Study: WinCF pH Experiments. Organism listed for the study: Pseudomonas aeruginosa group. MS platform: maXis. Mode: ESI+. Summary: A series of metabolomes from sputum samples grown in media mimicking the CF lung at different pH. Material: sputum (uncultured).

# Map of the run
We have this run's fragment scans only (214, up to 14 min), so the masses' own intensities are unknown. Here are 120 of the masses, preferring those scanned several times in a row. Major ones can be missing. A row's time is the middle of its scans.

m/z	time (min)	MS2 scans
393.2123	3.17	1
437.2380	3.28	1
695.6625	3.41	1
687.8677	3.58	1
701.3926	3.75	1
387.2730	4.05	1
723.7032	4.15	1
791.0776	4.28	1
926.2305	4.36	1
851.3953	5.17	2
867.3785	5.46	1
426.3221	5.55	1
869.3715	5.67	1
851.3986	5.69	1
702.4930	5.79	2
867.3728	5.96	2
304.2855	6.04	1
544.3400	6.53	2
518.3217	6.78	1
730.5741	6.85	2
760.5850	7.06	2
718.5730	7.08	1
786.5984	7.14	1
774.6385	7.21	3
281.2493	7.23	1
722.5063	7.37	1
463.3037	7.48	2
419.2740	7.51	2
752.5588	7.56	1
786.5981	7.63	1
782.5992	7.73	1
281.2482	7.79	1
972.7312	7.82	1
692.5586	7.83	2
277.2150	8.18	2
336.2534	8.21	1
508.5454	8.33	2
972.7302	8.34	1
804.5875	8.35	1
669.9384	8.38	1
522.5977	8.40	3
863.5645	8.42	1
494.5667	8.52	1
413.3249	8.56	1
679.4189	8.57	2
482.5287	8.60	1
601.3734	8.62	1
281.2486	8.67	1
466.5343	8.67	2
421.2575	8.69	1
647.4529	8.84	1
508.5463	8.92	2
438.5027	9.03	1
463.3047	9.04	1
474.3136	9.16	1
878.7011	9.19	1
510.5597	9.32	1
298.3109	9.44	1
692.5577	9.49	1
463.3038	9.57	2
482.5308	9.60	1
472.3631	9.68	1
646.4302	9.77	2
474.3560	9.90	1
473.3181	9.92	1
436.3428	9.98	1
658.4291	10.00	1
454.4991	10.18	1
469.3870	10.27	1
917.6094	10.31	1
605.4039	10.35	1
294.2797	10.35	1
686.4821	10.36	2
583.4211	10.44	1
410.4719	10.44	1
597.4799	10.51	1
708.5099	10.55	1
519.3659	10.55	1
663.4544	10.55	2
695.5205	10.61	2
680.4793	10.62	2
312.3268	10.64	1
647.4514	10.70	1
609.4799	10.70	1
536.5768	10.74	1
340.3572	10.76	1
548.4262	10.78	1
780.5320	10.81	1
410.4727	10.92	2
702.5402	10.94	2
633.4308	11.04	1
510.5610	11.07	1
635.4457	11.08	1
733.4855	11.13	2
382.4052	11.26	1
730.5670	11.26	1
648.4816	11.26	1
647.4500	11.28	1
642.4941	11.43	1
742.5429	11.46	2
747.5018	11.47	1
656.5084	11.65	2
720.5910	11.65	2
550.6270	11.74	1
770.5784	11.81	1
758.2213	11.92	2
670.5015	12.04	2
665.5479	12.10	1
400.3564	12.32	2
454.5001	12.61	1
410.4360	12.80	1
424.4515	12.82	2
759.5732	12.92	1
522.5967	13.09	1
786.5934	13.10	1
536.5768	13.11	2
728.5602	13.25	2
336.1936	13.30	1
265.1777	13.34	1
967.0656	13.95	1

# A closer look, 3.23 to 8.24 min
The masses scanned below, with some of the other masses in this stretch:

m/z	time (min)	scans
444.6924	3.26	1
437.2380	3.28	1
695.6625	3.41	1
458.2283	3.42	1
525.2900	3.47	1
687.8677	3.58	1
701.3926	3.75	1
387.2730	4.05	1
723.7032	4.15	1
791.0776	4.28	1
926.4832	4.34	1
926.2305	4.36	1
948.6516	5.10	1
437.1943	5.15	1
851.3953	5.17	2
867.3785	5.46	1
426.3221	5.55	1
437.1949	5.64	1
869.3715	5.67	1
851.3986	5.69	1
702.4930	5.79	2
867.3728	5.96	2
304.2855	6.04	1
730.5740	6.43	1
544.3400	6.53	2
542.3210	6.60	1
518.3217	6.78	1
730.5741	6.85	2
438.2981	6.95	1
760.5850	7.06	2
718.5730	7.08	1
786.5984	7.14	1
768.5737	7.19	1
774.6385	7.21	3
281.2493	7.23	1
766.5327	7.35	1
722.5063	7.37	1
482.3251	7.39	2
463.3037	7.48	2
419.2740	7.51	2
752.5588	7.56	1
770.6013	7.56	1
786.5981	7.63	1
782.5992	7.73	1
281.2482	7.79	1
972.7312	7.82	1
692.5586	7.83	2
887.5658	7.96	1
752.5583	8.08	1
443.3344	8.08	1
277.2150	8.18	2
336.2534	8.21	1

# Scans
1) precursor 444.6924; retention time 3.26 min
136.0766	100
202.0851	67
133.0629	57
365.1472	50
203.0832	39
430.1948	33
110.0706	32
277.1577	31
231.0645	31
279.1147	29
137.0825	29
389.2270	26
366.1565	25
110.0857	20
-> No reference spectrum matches. Formula: undetermined. Small ions: 110.0706 C5H8N3+. Often a marker: 110.0706 (histidine immonium); isomers are possible.

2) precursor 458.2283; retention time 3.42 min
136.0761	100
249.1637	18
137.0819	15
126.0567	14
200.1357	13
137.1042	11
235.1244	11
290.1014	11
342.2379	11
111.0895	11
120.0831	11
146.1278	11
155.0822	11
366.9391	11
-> Best ion formula, uncertain: C24H32N3O6+. (p = 0.63).
Assigned peaks: 290.1014 = C15H16NO5+ loss of C9H16N2O | 249.1637 = C19H21+ | 155.0822 = C7H11N2O2+ | 146.1278 = C6H16N3O+ | 136.0761 = C8H10NO+
Candidates for C24H31N3O6 [M+H]+, with the chance of each: 0.15 Tyr-Leu-Tyr, CC(C)CC(NC(=O)C(N)Cc1ccc(O)cc1)C(=O)NC(Cc1ccc(O)cc1)C(=O)O | 0.12 Tyr-Tyr-Leu, CC(C)CC(NC(=O)C(Cc1ccc(O)cc1)NC(=O)C(N)Cc1ccc(O)cc1)C(=O)O | 0.05 Leu-Tyr-Tyr, CC(C)CC(N)C(=O)NC(Cc1ccc(O)cc1)C(=O)NC(Cc1ccc(O)cc1)C(=O)O | 0.04 Tyr-Ile-Tyr, CCC(C)C(NC(=O)C(N)Cc1ccc(O)cc1)C(=O)NC(Cc1ccc(O)cc1)C(=O)O | 0.64 something else

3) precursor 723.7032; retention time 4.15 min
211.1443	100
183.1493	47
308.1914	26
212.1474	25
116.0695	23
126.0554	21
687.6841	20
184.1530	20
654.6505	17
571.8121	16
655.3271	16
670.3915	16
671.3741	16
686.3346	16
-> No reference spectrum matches. Formula: undetermined. Precursor loses 2 H2O to 687.6841. Small ions: 126.0554 C6H8NO2+, 116.0695 C5H10NO2+.

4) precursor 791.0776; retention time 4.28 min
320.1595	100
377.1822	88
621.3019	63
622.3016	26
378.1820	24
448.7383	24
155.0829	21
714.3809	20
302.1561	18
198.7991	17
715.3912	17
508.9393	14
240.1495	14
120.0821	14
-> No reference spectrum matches. Formula: undetermined.

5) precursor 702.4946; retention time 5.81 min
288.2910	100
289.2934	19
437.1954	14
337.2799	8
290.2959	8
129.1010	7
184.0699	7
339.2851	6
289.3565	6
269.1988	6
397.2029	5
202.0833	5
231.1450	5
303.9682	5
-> Best ion formula, uncertain: C41H68NO8+. A better scan would help confirm this. (p = 0.81).
Assigned peaks: 288.2910 = C17H38NO2+

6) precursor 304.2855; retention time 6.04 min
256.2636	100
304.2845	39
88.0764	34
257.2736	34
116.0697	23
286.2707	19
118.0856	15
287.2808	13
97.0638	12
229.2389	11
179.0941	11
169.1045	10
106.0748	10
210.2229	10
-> Best ion formula, uncertain: C17H38NO3+. (p = 0.81).
Assigned peaks: 304.2845 = precursor | 256.2636 = C16H34NO+ loss of CH4O2 | 118.0856 = C5H12NO2+ loss of C12H26O | 116.0697 = C5H10NO2+ | 97.0638 = C6H9O+ | 88.0764 = C4H10NO+

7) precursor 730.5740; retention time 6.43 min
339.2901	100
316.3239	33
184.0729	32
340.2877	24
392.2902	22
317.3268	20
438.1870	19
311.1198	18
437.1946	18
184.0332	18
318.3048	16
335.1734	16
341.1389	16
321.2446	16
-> Best ion formula, uncertain: C41H81NO7P+.

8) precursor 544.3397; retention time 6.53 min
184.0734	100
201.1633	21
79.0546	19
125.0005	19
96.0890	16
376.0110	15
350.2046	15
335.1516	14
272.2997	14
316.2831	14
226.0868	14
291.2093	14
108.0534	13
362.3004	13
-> Ion formula C28H51NO7P+; adduct and structure open.

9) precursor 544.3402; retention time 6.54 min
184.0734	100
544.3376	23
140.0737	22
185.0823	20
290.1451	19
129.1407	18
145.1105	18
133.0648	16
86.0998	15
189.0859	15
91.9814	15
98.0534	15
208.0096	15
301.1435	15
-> Best ion formula, uncertain: C28H51NO7P+. (p = 0.81). Class: Glycerophospholipids.
Assigned peaks: 544.3376 = precursor | 301.1435 = C14H24NO4P+• | 185.0823 = C12H11NO+• | 184.0734 = C5H15NO4P+ | 133.0648 = C9H9O+

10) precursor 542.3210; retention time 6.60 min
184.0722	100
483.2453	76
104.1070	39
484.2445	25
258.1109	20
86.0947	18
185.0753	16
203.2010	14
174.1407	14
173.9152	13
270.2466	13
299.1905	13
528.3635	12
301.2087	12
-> Best ion formula, uncertain: C26H50NNaO7P+. (p = 0.57). Class: Glycerophospholipids.
Assigned peaks: 484.2445 = C22H40NNaO7P+ loss of C4H10 | 483.2453 = C23H41NaO7P+ loss of C3H9N | 203.2010 = C12H27O2+ | 104.1070 = C5H14NO+

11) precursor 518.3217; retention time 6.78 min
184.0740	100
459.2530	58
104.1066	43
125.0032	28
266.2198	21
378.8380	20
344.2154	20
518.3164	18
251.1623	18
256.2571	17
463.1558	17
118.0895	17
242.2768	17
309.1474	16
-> Best ion formula, uncertain: C24H50NNaO7P+. A better scan would help confirm this.

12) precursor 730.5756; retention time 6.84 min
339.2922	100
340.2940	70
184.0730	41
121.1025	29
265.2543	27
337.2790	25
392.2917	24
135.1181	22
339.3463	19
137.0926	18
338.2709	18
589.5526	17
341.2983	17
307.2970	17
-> Best ion formula, uncertain: C41H81NO7P+. A better scan would help confirm this.

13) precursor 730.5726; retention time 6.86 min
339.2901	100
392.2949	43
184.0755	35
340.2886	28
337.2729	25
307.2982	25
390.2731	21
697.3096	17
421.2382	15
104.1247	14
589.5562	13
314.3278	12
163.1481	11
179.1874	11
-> Best ion formula, uncertain: C41H81NO7P+. (p = 0.71). Class: Glycerophospholipids.
Assigned peaks: 589.5562 = C39H73O3+ loss of C2H8NO4P | 392.2949 = C27H38NO+ | 339.2901 = C21H39O3+ | 337.2729 = C21H37O3+ | 307.2982 = C21H39O+ | 184.0755 = C12H10NO+ | 163.1481 = C12H19+

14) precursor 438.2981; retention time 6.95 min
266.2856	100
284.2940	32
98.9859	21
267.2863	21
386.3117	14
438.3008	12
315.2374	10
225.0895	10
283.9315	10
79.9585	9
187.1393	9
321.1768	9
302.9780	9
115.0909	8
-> Tentatively the lipid LPE O-16:1 (C21H44NO6P, [M+H]+). (p = 0.57).
Assigned peaks: 438.3008 = precursor | 284.2940 = C18H38NO+ loss of C3H7O5P | 266.2856 = C18H36N+ loss of C3H9O6P

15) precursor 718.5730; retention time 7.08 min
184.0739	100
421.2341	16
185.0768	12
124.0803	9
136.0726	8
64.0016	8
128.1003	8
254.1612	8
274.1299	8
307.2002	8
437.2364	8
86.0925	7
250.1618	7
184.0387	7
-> Lipid: PC O-32:1 (C40H80NO7P, [M+H]+).
Assigned peaks: 421.2341 = C20H38O7P+ | 184.0739 = C5H15NO4P+

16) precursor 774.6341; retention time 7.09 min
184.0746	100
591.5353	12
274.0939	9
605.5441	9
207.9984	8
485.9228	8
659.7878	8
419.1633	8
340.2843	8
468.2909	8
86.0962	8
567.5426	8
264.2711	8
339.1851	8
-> Likely the lipid PC O-36:1 (C44H88NO7P, [M+H]+). (p = 0.74).
Assigned peaks: 591.5353 = C38H71O4+ | 340.2843 = C20H38NO3+ | 86.0962 = C5H12N+

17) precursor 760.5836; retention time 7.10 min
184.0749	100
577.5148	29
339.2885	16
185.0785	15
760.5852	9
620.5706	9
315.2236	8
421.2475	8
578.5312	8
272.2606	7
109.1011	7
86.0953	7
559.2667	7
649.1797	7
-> Level 3: PC 34:1 | C42H82NO8P | [M+H]+.
Assigned peaks: 760.5852 = precursor | 620.5706 = C36H79NO4P+ loss of C6H4O4 | 578.5312 = C40H68NO+ | 577.5148 = C37H69O4+ loss of C5H14NO4P | 339.2885 = C21H39O3+ | 184.0749 = C12H10NO+ | 109.1011 = C8H13+ | 86.0953 = C5H12N+

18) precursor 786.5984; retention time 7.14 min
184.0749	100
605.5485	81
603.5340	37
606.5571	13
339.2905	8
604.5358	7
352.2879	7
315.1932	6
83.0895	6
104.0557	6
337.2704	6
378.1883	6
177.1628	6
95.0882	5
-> phosphatidylcholine; PC 36:2; C44H84NO8P; [M+H]+. Sum composition; the individual chains are not resolved.
Assigned peaks: 605.5485 = C39H73O4+ loss of C5H12NO4P | 603.5340 = C39H71O4+ loss of C5H14NO4P | 339.2905 = C21H39O3+ | 184.0749 = C12H10NO+ | 177.1628 = C13H21+

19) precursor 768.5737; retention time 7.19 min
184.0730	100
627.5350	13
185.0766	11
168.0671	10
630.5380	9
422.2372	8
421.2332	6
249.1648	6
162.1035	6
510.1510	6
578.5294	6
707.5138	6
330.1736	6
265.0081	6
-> Best ion formula, uncertain: C40H83NO10P+. (p = 0.54).
Assigned peaks: 578.5294 = C33H73NO4P+ loss of C7H10O6 | 421.2332 = C20H38O7P+ | 249.1648 = C19H21+ | 184.0730 = C5H15NO4P+

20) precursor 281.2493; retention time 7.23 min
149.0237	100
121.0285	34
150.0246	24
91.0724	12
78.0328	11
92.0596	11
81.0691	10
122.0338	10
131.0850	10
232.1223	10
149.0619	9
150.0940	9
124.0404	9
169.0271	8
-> Best ion formula, uncertain: C18H33O2+. A better scan would help confirm this. Some main peaks are unassigned, so the spectrum may be mixed.

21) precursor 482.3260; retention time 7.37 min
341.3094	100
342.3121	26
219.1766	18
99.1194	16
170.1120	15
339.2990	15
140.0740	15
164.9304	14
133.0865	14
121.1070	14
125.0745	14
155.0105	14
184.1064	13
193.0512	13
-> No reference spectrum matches. Formula: undetermined. Small ions: 133.0865 C6H13O3+.

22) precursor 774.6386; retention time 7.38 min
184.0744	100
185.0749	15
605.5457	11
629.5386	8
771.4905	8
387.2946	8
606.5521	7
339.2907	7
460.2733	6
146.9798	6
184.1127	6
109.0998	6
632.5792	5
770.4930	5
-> Likely the lipid PC O-36:1 (C44H88NO7P, [M+H]+). (p = 0.85).
Assigned peaks: 605.5457 = C39H73O4+ | 339.2907 = C21H39O3+ | 184.1127 = C13H14N+

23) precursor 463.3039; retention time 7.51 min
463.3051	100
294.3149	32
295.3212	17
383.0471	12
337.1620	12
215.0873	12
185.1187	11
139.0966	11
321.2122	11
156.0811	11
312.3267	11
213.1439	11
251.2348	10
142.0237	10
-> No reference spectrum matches. Formula: undetermined. Small ions: 156.0811 C11H10N+.

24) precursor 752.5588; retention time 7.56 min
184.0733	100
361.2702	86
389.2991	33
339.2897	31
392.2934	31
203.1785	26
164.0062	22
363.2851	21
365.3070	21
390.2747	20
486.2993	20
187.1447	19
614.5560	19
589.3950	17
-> Best ion formula, uncertain: C43H79NO7P+.

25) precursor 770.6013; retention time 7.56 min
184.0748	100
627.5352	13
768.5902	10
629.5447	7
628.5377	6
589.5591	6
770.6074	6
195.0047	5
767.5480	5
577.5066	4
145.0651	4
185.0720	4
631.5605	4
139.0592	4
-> Level 3: PC O-36:3 | C44H84NO7P | [M+H]+. Only the total of carbons and double bonds is known.
Assigned peaks: 770.6074 = precursor | 627.5352 = C41H71O4+ | 195.0047 = C5H8O6P+ | 184.0748 = C12H10NO+ | 145.0651 = C10H9O+

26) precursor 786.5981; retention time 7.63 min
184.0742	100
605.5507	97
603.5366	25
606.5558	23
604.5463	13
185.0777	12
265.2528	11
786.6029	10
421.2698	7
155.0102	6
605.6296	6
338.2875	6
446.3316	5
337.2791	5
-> Fragments are those of a phosphatidylcholine. Mass fits PC 36:2, C44H84NO8P, as [M+H]+.
Assigned peaks: 786.6029 = precursor | 605.5507 = C39H73O4+ loss of C5H12NO4P | 421.2698 = C21H42O6P+ | 265.2528 = C18H33O+ | 184.0742 = C5H15NO4P+ | 155.0102 = C3H8O5P+

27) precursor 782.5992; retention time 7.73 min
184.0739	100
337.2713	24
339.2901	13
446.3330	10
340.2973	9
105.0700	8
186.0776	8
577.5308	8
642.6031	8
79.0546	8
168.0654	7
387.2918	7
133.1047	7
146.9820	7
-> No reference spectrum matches. Formula: undetermined. Small ions: 105.0700 C8H9+, 79.0546 C6H7+.

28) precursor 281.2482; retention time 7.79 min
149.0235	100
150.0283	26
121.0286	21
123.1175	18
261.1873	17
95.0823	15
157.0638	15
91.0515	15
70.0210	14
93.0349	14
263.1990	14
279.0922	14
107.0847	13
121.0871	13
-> Best ion formula, uncertain: C18H33O2+. Some main peaks are unassigned, so the spectrum may be mixed.

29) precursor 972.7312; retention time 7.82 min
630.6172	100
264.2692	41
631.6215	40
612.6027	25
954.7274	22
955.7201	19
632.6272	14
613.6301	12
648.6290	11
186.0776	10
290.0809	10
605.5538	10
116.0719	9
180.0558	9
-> Likely formula C54H101NO13 ([M+H]+, ion C54H102NO13+). (p = 0.98). Class: Sphingolipids.
Assigned peaks: 954.7274 = C54H100NO12+ loss of H2O | 648.6290 = C42H82NO3+ | 630.6172 = C42H80NO2+ | 613.6301 = C43H81O+ | 290.0809 = C18H12NO3+ | 264.2692 = C18H34N+

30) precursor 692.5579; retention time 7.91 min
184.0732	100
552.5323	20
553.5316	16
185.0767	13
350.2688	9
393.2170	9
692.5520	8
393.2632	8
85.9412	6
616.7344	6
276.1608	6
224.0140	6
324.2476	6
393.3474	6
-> [M+H]+ of PC O-30:0, C38H78NO7P (rule-based lipid annotation). Sum composition; the individual chains are not resolved.
Assigned peaks: 692.5520 = precursor | 552.5323 = C35H70NO3+ loss of C3H9O4P | 393.3474 = C22H50O3P+ | 350.2688 = C21H36NO3+ | 276.1608 = C16H22NO3+ | 184.0732 = C5H15NO4P+

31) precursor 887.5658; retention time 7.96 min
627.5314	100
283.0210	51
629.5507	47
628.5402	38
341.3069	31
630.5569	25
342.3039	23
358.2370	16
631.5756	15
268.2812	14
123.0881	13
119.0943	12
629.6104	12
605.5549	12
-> Likely the lipid PI 38:4 (C47H83O13P, [M+H]+). (p = 0.74).
Assigned peaks: 630.5569 = C41H74O4+• | 629.5507 = C41H73O4+ | 628.5402 = C41H72O4+• | 627.5314 = C41H71O4+ | 341.3069 = C21H41O3+ | 283.0210 = C8H12O9P+

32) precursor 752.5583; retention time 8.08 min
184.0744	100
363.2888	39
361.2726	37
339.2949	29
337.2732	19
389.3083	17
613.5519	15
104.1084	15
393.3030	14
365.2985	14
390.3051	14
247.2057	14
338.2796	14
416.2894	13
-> Best ion formula, uncertain: C43H79NO7P+. (p = 0.74). Class: Glycerophospholipids.
Assigned peaks: 613.5519 = C41H73O3+ loss of C2H6NO4P | 416.2894 = C22H43NO4P+ | 393.3030 = C27H39NO+• | 389.3083 = C28H39N+• | 363.2888 = C23H39O3+ | 361.2726 = C23H37O3+ | 338.2796 = C17H41NO3P+ | 337.2732 = C21H37O3+ | 247.2057 = C17H27O+

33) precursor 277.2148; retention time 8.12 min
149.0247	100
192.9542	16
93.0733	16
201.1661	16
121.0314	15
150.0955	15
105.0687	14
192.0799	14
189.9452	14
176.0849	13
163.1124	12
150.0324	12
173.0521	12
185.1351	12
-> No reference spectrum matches. Formula: undetermined.

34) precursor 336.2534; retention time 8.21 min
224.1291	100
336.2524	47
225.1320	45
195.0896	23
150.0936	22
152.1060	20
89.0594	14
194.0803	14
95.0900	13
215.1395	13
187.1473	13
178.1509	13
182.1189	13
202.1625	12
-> Ion formula C20H34NO3+; adduct and structure open.

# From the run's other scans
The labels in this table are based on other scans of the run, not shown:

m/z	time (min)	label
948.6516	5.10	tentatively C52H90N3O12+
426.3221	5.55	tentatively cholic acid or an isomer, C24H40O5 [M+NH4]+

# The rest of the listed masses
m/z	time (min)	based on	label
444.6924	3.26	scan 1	unknown
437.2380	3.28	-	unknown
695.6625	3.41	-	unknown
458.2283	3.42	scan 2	tentatively C24H32N3O6+
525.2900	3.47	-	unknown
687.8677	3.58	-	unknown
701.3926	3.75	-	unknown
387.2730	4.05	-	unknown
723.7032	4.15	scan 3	unknown
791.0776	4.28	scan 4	unknown
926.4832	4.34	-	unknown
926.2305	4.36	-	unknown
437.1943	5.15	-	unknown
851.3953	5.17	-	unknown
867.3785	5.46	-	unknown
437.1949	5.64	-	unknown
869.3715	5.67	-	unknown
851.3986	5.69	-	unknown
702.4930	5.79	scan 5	tentatively C41H68NO8+
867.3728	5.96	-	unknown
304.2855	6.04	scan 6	tentatively C17H38NO3+
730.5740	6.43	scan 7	tentatively C41H81NO7P+
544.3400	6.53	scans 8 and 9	probably C28H51NO7P+
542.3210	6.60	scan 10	tentatively C26H50NNaO7P+
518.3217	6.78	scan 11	tentatively C24H50NNaO7P+
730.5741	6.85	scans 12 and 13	tentatively C41H81NO7P+
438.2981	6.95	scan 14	tentatively LPE O-16:1, C21H44NO6P [M+H]+
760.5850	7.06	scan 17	PC 34:1, C42H82NO8P [M+H]+
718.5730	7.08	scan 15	PC O-32:1, C40H80NO7P [M+H]+
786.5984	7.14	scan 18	PC 36:2, C44H84NO8P [M+H]+
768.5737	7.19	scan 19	tentatively C40H83NO10P+
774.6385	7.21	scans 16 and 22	likely PC O-36:1, C44H88NO7P [M+H]+
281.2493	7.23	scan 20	tentatively C18H33O2+ (the spectrum may be mixed)
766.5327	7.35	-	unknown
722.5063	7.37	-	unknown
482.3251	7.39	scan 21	unknown
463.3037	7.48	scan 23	unknown
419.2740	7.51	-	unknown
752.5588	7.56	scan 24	tentatively C43H79NO7P+
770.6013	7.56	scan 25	PC O-36:3, C44H84NO7P [M+H]+
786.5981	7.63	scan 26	PC 36:2, C44H84NO8P [M+H]+
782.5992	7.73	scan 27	unknown
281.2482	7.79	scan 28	tentatively C18H33O2+ (the spectrum may be mixed)
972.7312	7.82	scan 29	probably C54H101NO13 [M+H]+
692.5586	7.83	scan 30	PC O-30:0, C38H78NO7P [M+H]+
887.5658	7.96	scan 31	likely PI 38:4, C47H83O13P [M+H]+
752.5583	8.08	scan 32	tentatively C43H79NO7P+
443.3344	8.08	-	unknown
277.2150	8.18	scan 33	unknown
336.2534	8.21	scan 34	probably C20H34NO3+